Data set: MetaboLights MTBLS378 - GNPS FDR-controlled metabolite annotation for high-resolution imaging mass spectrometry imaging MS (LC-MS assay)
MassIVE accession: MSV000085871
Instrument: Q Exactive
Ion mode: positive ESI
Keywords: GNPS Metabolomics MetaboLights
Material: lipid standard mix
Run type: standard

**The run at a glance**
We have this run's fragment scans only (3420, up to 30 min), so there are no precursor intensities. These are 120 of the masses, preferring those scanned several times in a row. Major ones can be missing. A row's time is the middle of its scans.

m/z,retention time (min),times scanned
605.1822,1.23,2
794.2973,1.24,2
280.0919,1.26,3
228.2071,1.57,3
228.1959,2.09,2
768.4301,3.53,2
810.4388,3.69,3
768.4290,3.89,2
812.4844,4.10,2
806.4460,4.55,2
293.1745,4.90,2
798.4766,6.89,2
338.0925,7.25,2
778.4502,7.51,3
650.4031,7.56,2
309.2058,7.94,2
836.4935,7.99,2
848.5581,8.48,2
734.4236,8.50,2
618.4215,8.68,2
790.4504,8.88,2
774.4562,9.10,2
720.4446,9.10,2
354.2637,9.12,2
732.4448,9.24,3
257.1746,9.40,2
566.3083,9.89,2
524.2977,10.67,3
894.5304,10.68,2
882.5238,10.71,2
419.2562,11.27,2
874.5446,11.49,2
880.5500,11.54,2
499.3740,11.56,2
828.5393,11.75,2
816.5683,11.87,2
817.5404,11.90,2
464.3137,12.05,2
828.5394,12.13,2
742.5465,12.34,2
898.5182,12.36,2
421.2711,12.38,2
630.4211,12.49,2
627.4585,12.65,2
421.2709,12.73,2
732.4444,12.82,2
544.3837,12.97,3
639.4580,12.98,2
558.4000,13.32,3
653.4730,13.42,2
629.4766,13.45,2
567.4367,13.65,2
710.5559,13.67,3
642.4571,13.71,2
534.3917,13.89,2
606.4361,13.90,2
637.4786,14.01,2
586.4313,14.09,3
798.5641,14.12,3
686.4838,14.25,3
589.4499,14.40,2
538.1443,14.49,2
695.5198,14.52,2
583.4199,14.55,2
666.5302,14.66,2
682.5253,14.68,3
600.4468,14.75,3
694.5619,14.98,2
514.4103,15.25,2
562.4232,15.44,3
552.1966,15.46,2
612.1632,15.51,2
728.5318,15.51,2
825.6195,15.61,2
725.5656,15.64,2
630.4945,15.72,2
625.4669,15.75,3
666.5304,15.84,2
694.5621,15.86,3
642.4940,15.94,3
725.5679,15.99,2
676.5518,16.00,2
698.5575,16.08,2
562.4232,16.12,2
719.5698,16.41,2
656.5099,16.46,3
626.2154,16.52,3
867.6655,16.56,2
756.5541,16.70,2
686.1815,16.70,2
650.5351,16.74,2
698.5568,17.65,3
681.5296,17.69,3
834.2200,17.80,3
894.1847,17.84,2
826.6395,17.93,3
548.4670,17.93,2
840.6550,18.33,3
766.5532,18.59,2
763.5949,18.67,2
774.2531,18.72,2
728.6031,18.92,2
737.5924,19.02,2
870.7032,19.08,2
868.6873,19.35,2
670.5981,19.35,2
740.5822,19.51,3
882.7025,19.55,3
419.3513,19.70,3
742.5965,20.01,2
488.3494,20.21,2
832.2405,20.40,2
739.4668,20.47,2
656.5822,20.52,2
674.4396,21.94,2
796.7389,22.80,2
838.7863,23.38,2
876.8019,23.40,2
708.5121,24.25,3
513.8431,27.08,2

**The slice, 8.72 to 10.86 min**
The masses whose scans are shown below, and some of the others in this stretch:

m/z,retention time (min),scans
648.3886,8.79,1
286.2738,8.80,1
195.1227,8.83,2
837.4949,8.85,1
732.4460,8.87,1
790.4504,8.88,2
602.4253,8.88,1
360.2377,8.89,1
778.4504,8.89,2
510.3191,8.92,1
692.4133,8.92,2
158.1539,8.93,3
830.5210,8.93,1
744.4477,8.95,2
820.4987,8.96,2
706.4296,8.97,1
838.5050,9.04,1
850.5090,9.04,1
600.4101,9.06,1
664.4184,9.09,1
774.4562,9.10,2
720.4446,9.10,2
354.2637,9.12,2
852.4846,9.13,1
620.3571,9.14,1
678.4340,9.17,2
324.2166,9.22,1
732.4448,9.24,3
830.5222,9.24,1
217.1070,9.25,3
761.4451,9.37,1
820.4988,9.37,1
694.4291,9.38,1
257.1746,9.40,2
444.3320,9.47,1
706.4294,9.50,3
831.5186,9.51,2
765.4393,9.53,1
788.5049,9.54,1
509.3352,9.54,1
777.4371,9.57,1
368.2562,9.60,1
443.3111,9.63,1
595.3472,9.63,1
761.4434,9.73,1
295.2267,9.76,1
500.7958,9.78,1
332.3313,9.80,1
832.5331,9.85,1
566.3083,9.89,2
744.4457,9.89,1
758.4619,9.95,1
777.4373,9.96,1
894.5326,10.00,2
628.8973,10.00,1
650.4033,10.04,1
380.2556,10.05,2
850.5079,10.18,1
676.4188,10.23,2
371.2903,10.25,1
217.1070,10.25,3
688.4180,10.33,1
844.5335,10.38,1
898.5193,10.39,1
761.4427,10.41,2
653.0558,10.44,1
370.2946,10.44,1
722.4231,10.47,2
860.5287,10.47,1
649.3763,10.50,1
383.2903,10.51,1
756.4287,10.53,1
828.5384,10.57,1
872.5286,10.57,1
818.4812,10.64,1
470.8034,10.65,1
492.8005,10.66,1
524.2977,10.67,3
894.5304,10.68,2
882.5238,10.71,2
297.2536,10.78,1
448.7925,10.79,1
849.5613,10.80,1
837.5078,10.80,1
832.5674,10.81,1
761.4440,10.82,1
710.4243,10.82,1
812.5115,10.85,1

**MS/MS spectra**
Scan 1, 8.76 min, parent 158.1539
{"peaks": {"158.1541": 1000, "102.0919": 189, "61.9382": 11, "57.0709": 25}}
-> Likely formula C9H19NO ([M+H]+, ion C9H20NO+). This scan alone may not settle the call. (p = 0.72).
Ranked candidates for C9H19NO [M+H]+:
N,N-dibutylformamide, CCCCN(C=O)CCCC: 29%
N-tert-butyl-2,2-dimethylpropanamide, CC(C)(C)NC(=O)C(C)(C)C: 5%
none of these: 66%
Peaks:
158.1541: C9H20NO+ (precursor)
102.0919: C5H12NO+ loss of C4H8
57.0709: C4H9+

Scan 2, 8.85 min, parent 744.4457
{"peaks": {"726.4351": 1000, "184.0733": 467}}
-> Losses from the precursor: H2O to 726.4351. Formula candidates: C40H62N3O10+ 0.24. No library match.

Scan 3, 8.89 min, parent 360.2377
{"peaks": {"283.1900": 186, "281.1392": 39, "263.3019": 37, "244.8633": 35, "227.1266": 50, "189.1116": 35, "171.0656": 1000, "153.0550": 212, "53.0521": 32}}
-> By mass alone: 153.0550 C8H9O3+. Formula candidates: C16H35NNaO6+ 0.16. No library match.

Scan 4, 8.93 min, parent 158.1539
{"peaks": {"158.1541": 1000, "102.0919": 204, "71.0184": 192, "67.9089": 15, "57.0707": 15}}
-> Likely formula C9H19NO ([M+H]+, ion C9H20NO+). This scan alone may not settle the call. (p = 0.71).
Ranked candidates for C9H19NO [M+H]+:
N,N-dibutylformamide, CCCCN(C=O)CCCC: 29%
N-tert-butyl-2,2-dimethylpropanamide, CC(C)(C)NC(=O)C(C)(C)C: 4%
none of these: 67%
Peaks:
158.1541: C9H20NO+ (precursor)
102.0919: C5H12NO+ loss of C4H8
57.0707: C4H9+

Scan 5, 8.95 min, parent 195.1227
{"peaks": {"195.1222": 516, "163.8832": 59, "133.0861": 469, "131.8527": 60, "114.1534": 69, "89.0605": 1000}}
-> By mass alone: 133.0861 C6H13O3+, 89.0605 C4H9O2+. Possible markers: 133.0861 (polyethylene glycol unit), 89.0605 (polyethylene glycol unit). Formula candidates: C8H19O5+ 0.27. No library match.

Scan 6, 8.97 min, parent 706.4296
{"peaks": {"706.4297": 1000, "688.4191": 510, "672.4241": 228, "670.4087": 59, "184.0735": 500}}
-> Ion formula probably C35H65NO11P+.
Peaks:
706.4297: C35H65NO11P+ (precursor)
688.4191: C35H63NO10P+ loss of H2O
670.4087: C35H61NO9P+ loss of 2 H2O

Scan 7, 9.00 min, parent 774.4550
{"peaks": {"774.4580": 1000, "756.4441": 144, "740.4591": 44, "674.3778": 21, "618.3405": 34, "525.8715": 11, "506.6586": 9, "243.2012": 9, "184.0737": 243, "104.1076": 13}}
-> Losses from the precursor: H2O to 756.4441. By mass alone: 104.1076 C5H14NO+. No formula scored well. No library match.

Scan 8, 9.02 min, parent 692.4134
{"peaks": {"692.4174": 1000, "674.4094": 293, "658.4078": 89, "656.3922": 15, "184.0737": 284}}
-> Ion formula probably C34H63NO11P+. This scan alone may not settle the call.

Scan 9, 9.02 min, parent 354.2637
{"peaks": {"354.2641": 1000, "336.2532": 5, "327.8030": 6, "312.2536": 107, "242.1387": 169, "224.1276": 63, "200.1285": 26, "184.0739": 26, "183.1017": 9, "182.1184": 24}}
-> The ion is C20H36NO4+. (p = 1.00).
Peaks:
354.2641: C20H36NO4+ (precursor)
312.2536: C18H34NO3+ loss of C2H2O
242.1387: C12H20NO4+
224.1276: C12H18NO3+
200.1285: C10H18NO3+
183.1017: C10H15O3+
182.1184: C10H16NO2+

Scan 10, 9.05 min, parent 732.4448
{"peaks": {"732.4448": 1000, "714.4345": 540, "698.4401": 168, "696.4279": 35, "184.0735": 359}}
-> Formula candidates: C35H68NNaO11P+ 0.23. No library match.

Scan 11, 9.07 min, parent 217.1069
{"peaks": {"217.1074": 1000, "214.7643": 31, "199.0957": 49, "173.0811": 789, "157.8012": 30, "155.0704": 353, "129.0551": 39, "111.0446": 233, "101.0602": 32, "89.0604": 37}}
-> [M+H]+ of C10H16O5; a weak lead is Lactone G (AA-DEG), O=C1CCCCC(=O)OCCOCCO1 or something close to it. (p = 0.64).
Ranked candidates:
Lactone G (AA-DEG), O=C1CCCCC(=O)OCCOCCO1 as [M+H]+: 32%
bis(2-hydroxyethyl) hexanedioate, O=C(CCCCC(=O)OCCO)OCCO as [M+H-H2O]+: 7%
6-[2-(2-hydroxyethoxy)ethoxy]-6-oxohexanoic acid, O=C(O)CCCCC(=O)OCCOCCO as [M+H-H2O]+: 6%
none of these: 55%
Peaks:
217.1074: C10H17O5+ (precursor)
173.0811: C8H13O4+ loss of C2H4O
155.0704: C8H11O3+ loss of C2H6O2
129.0551: C6H9O3+ loss of C4H8O2
111.0446: C6H7O2+
101.0602: C5H9O2+
89.0604: C4H9O2+

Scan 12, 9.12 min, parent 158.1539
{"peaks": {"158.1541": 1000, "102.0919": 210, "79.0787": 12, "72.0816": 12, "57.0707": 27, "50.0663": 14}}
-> By mass alone: 102.0919 C5H12NO+, 72.0816 C4H10N+, 57.0707 C4H9+. No formula scored well. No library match.

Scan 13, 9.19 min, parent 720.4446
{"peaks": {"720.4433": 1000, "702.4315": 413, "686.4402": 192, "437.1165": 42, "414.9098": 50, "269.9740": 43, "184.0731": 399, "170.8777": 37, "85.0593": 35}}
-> Ion formula probably C36H67NO11P+. This scan alone may not settle the call.

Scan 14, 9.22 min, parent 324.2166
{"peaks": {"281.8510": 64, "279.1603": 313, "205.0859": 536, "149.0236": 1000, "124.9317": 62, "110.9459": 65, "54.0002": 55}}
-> Ion formula probably C18H30NO4+. This scan alone may not settle the call. (p = 0.71).
Peaks:
279.1603: C16H23O4+ loss of C2H7N
149.0236: C8H5O3+

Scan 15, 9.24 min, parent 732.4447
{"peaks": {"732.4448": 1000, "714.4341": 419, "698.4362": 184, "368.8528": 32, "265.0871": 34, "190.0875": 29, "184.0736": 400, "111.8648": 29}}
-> Formula only (level 4): C48H58FNO4, [M+H]+.
Peaks:
732.4448: C48H59FNO4+ (precursor)
714.4341: C48H57FNO3+ loss of H2O

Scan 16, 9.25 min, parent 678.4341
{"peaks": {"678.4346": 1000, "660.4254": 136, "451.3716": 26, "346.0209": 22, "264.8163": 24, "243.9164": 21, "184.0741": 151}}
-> Formula candidates: C34H65NO10P+ 0.58. If right, neutral C34H64NO10P, [M+H]+. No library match.

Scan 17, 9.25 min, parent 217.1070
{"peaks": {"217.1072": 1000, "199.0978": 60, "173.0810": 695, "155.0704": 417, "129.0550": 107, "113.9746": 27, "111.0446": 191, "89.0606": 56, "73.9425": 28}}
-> The ion is C10H17O5+. (p = 0.93).
Peaks:
217.1072: C10H17O5+ (precursor)
173.0810: C8H13O4+ loss of C2H4O
155.0704: C8H11O3+ loss of C2H6O2
129.0550: C6H9O3+ loss of C4H8O2
111.0446: C6H7O2+
89.0606: C4H9O2+

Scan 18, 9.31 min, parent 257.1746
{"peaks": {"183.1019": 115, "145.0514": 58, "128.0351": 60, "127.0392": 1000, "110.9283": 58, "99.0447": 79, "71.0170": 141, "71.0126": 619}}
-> Ion formula probably C14H25O4+. (p = 0.67).
Peaks:
183.1019: C10H15O3+ loss of C4H10O
127.0392: C6H7O3+
99.0447: C5H7O2+
71.0126: C3H3O2+

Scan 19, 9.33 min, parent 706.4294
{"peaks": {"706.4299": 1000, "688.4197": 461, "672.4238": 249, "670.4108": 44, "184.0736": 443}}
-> Ion formula probably C35H65NO11P+.
Peaks:
706.4299: C35H65NO11P+ (precursor)
688.4197: C35H63NO10P+ loss of H2O
670.4108: C35H61NO9P+ loss of 2 H2O

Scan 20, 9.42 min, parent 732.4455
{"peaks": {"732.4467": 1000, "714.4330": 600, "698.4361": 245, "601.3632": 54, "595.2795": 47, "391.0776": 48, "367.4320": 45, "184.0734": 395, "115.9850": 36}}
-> Losses from the precursor: H2O to 714.4330. Formula candidates: C39H62N3O10+ 0.32. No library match.

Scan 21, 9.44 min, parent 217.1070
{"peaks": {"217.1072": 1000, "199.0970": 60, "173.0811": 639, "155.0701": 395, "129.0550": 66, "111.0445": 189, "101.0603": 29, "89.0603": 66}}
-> [M+H]+ of C10H16O5; a weak lead is Lactone G (AA-DEG), O=C1CCCCC(=O)OCCOCCO1 or something close to it. (p = 0.65).
Ranked candidates:
Lactone G (AA-DEG), O=C1CCCCC(=O)OCCOCCO1 as [M+H]+: 32%
bis(2-hydroxyethyl) hexanedioate, O=C(CCCCC(=O)OCCO)OCCO as [M+H-H2O]+: 7%
6-[2-(2-hydroxyethoxy)ethoxy]-6-oxohexanoic acid, O=C(O)CCCCC(=O)OCCOCCO as [M+H-H2O]+: 6%
none of these: 55%
Peaks:
217.1072: C10H17O5+ (precursor)
199.0970: C10H15O4+ loss of H2O
173.0811: C8H13O4+ loss of C2H4O
155.0701: C8H11O3+ loss of C2H6O2
129.0550: C6H9O3+ loss of C4H8O2
111.0445: C6H7O2+
101.0603: C5H9O2+
89.0603: C4H9O2+

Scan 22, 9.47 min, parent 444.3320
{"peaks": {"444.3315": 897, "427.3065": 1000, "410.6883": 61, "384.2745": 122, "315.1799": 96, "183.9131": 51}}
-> [M+NH4]+ of C24H42O6; best candidate, uncertain: CC(C)(C)CC(C)(C)c1ccc(OCCOCCOCCOCCOCCO)cc1. This scan alone may not settle the call. (p = 0.60).
Ranked candidates for C24H42O6 [M+NH4]+:
CC(C)(C)CC(C)(C)c1ccc(OCCOCCOCCOCCOCCO)cc1: 60%
CCCCCC(C)(C)c1ccc(OCCOCCOCCOCCOCCO)cc1: 3%
none of these: 37%
Peaks:
444.3315: C24H46NO6+ (precursor)
427.3065: C24H43O6+ loss of NH3
384.2745: C21H38NO5+ loss of C3H8O
315.1799: C16H27O6+

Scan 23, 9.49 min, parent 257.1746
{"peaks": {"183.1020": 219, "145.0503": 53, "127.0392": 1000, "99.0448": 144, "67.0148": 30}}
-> Likely formula C14H24O4 ([M+H]+, ion C14H25O4+). (p = 0.96).
Peaks:
183.1020: C10H15O3+ loss of C4H10O
145.0503: C6H9O4+
127.0392: C6H7O3+
99.0448: C5H7O2+

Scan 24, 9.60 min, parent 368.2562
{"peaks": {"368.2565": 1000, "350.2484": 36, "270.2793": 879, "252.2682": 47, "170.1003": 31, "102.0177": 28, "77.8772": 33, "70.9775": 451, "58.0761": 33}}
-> Likely the lipid SPBP 17:0;O2 (C17H38NO5P, [M+H]+). (p = 0.72).
Peaks:
368.2565: C17H39NO5P+ (precursor)
270.2793: C17H36NO+ loss of H3PO4

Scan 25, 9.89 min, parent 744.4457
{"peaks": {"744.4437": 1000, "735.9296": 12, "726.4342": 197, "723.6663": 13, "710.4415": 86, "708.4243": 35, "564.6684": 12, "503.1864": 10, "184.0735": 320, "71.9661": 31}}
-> Losses from the precursor: H2O to 726.4342, 2 H2O to 708.4243. No formula scored well. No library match.

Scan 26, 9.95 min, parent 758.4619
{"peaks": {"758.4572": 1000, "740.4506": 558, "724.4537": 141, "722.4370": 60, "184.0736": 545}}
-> Losses from the precursor: H2O to 740.4506, 2 H2O to 722.4370. Formula candidates: C41H64N3O10+ 0.45; C39H69NO11P+ 0.30; C44H65NNaO8+ 0.10. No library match.

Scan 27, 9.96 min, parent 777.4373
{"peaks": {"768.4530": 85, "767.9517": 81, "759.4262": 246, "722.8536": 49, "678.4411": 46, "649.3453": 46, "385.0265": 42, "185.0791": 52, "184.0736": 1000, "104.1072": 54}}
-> Losses from the precursor: H2O to 759.4262. By mass alone: 104.1072 C5H14NO+. No formula scored well. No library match.

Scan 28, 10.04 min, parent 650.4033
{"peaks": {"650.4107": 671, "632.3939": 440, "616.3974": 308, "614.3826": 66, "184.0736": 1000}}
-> Formula candidates: C34H56N3O9+ 0.56. If right, neutral C34H55N3O9, [M+H]+. Assuming C34H56N3O9+: fragment formulas: 632.3939 C34H54N3O8+, 614.3826 C34H52N3O7+. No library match.

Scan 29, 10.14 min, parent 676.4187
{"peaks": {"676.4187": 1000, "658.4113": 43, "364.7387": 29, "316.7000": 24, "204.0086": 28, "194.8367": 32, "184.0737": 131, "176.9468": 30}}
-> Likely formula C34H62NO10P ([M+H]+, ion C34H63NO10P+). This scan alone may not settle the call. (p = 0.74).
Peaks:
676.4187: C34H63NO10P+ (precursor)
658.4113: C34H61NO9P+ loss of H2O
176.9468: C3NO6P+•

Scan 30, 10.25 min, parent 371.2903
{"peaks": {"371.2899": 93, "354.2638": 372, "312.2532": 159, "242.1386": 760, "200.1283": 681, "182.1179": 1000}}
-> Likely formula C20H35NO4 ([M+NH4]+, ion C20H39N2O4+). (p = 0.89).
Peaks:
371.2899: C20H39N2O4+ (precursor)
354.2638: C20H36NO4+ loss of NH3
312.2532: C18H34NO3+ loss of C2H5NO
242.1386: C12H20NO4+
200.1283: C10H18NO3+
182.1179: C10H16NO2+

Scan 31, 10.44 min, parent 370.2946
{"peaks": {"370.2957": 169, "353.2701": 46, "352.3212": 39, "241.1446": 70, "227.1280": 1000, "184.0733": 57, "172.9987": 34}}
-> Ion formula probably C21H40NO4+. (p = 0.68).
Peaks:
370.2957: C21H40NO4+ (precursor)
353.2701: C21H37O4+ loss of NH3
241.1446: C13H21O4+
227.1280: C12H19O4+

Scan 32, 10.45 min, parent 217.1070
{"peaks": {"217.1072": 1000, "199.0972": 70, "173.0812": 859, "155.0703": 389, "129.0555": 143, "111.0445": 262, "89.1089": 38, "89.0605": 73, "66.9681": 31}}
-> [M+H]+ of C10H16O5; a weak lead is Lactone G (AA-DEG), O=C1CCCCC(=O)OCCOCCO1 or something close to it. (p = 0.64).
Ranked candidates:
Lactone G (AA-DEG), O=C1CCCCC(=O)OCCOCCO1 as [M+H]+: 32%
bis(2-hydroxyethyl) hexanedioate, O=C(CCCCC(=O)OCCO)OCCO as [M+H-H2O]+: 7%
6-[2-(2-hydroxyethoxy)ethoxy]-6-oxohexanoic acid, O=C(O)CCCCC(=O)OCCOCCO as [M+H-H2O]+: 6%
none of these: 55%
Peaks:
217.1072: C10H17O5+ (precursor)
199.0972: C10H15O4+ loss of H2O
173.0812: C8H13O4+ loss of C2H4O
155.0703: C8H11O3+ loss of C2H6O2
129.0555: C6H9O3+ loss of C4H8O2
111.0445: C6H7O2+
89.0605: C4H9O2+

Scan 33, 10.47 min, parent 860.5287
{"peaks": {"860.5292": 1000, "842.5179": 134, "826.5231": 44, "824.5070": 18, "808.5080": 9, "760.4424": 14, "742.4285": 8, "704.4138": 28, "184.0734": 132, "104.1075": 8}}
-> Losses from the precursor: H2O to 842.5179, 2 H2O to 824.5070. By mass alone: 104.1075 C5H14NO+. No formula scored well. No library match.

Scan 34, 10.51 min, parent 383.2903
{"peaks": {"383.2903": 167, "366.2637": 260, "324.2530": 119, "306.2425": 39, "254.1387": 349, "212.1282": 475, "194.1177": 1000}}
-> The ion is C21H39N2O4+. (p = 1.00).
Peaks:
383.2903: C21H39N2O4+ (precursor)
366.2637: C21H36NO4+ loss of NH3
324.2530: C19H34NO3+ loss of C2H5NO
254.1387: C13H20NO4+
212.1282: C11H18NO3+
194.1177: C11H16NO2+

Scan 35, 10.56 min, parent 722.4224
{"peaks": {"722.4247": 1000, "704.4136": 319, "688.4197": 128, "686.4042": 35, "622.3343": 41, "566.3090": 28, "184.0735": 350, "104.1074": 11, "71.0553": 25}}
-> Ion C46H57FNO5+; neutral C46H56FNO5, RDBE 19; structure open.
Peaks:
722.4247: C46H57FNO5+ (precursor)
704.4136: C46H55FNO4+ loss of H2O
686.4042: C46H53FNO3+ loss of 2 H2O
622.3343: C40H45FNO4+
566.3090: C37H41FNO3+

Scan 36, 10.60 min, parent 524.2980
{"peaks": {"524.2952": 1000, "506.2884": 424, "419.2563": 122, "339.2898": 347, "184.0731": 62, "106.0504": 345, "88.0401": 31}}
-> Tentative: LPS 18:1 (C24H46NO9P, [M+H]+). Double-bond position and branching are not determined.
Peaks:
524.2952: C24H47NO9P+ (precursor)
506.2884: C24H45NO8P+ loss of H2O
419.2563: C21H40O6P+
339.2898: C21H39O3+
106.0504: C3H8NO3+
88.0401: C3H6NO2+

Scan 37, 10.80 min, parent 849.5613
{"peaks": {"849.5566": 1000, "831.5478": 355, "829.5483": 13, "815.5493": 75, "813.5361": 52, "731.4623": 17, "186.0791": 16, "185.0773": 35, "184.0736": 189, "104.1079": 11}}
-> Losses from the precursor: H2O to 831.5478, 2 H2O to 813.5361. No formula scored well. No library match.

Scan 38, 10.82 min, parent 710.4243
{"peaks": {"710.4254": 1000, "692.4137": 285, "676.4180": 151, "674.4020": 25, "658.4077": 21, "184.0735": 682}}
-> [M+H]+ of C34H64NO12P; a weak lead is CCCCCOC(=O)CCCCCCC(=O)OCC(COP(=O)([O-])OCC[N+](C)(C)C)OC(=O)CCCCCCC(=O)OCCCCC or something close to it. (p = 0.52). Class: Glycerophospholipids.
Ranked candidates for C34H64NO12P [M+H]+:
CCCCCOC(=O)CCCCCCC(=O)OCC(COP(=O)([O-])OCC[N+](C)(C)C)OC(=O)CCCCCCC(=O)OCCCCC: 13%
CCCCCCCCOC(=O)CCCCCCCC(=O)OCC(COP(=O)([O-])OCC[N+](C)(C)C)OC(=O)CCCCCCCC(=O)O (in silico): 3%
none of these: 84%
Peaks:
710.4254: C34H65NO12P+ (precursor)
692.4137: C34H63NO11P+ loss of H2O

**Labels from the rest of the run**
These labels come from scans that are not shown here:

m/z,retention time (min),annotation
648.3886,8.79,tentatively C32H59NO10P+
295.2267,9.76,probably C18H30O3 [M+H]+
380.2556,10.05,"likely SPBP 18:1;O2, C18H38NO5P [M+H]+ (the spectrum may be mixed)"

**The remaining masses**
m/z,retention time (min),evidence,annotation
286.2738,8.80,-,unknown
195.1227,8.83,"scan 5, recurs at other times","unknown (perhaps background, or a peak's tail)"
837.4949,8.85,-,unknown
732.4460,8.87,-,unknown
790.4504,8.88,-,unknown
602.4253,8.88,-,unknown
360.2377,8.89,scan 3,unknown
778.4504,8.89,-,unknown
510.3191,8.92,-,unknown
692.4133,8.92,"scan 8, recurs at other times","tentatively C34H63NO11P+ (perhaps background, or a peak's tail)"
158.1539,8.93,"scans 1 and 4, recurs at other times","probably C9H19NO [M+H]+ (perhaps background, or a peak's tail)"
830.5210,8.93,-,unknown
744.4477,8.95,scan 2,unknown
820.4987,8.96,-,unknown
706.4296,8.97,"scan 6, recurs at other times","tentatively C35H65NO11P+ (perhaps background, or a peak's tail)"
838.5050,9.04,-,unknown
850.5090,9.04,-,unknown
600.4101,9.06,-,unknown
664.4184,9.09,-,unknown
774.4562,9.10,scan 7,unknown
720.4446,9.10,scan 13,tentatively C36H67NO11P+
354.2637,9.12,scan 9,C20H36NO4+
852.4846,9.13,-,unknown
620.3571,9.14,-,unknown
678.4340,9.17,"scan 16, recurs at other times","unknown (perhaps background, or a peak's tail)"
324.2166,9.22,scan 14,tentatively C18H30NO4+
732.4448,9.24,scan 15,probably C48H58FNO4 [M+H]+
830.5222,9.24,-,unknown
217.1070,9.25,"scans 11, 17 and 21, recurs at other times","tentatively Lactone G (AA-DEG) or an isomer, C10H16O5 [M+H]+, usually a lab contaminant (perhaps background, or a peak's tail)"
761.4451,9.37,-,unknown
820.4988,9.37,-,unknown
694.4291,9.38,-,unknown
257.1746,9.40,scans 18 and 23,probably C14H24O4 [M+H]+
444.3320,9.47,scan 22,"tentatively CC(C)(C)CC(C)(C)c1ccc(OCCOCCOCCOCCOCCO)cc1, C24H42O6 [M+NH4]+, usually a lab contaminant"
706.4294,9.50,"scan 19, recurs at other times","tentatively C35H65NO11P+ (perhaps background, or a peak's tail)"
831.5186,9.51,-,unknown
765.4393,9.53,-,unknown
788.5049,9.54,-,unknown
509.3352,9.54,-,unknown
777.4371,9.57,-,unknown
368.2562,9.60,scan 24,"likely SPBP 17:0;O2, C17H38NO5P [M+H]+"
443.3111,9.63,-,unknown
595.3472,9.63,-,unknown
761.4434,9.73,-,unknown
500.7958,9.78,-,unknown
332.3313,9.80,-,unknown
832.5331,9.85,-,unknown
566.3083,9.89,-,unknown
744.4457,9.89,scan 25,unknown
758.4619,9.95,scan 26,unknown
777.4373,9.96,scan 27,unknown
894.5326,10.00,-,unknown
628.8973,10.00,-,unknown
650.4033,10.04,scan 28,unknown
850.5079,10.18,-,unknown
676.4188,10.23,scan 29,probably C34H62NO10P [M+H]+
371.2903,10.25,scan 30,probably C20H35NO4 [M+NH4]+
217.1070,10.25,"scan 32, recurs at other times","tentatively Lactone G (AA-DEG) or an isomer, C10H16O5 [M+H]+, usually a lab contaminant (perhaps background, or a peak's tail)"
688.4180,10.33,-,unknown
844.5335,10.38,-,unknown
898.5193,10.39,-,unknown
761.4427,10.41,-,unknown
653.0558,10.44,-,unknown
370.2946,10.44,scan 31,tentatively C21H40NO4+
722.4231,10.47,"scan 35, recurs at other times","C46H57FNO5+ (perhaps background, or a peak's tail)"
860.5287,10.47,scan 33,unknown
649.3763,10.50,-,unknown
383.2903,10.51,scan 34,C21H39N2O4+
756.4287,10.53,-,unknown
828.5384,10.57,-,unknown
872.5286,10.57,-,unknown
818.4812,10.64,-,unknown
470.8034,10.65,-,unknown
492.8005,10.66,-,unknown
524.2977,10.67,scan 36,"tentatively LPS 18:1 or an isomer, C24H46NO9P [M+H]+"
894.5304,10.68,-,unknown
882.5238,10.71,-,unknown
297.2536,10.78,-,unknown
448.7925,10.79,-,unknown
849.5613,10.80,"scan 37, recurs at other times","unknown (perhaps background, or a peak's tail)"
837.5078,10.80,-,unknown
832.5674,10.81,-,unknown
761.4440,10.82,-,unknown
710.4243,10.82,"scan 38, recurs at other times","tentatively CCCCCOC(=O)CCCCCCC(=O)OCC(COP(=O)([O-])OCC[N+](C)(C)C)OC(=O)CCCCCCC(=O)OCCCCC or an isomer, C34H64NO12P [M+H]+ (perhaps background, or a peak's tail)"
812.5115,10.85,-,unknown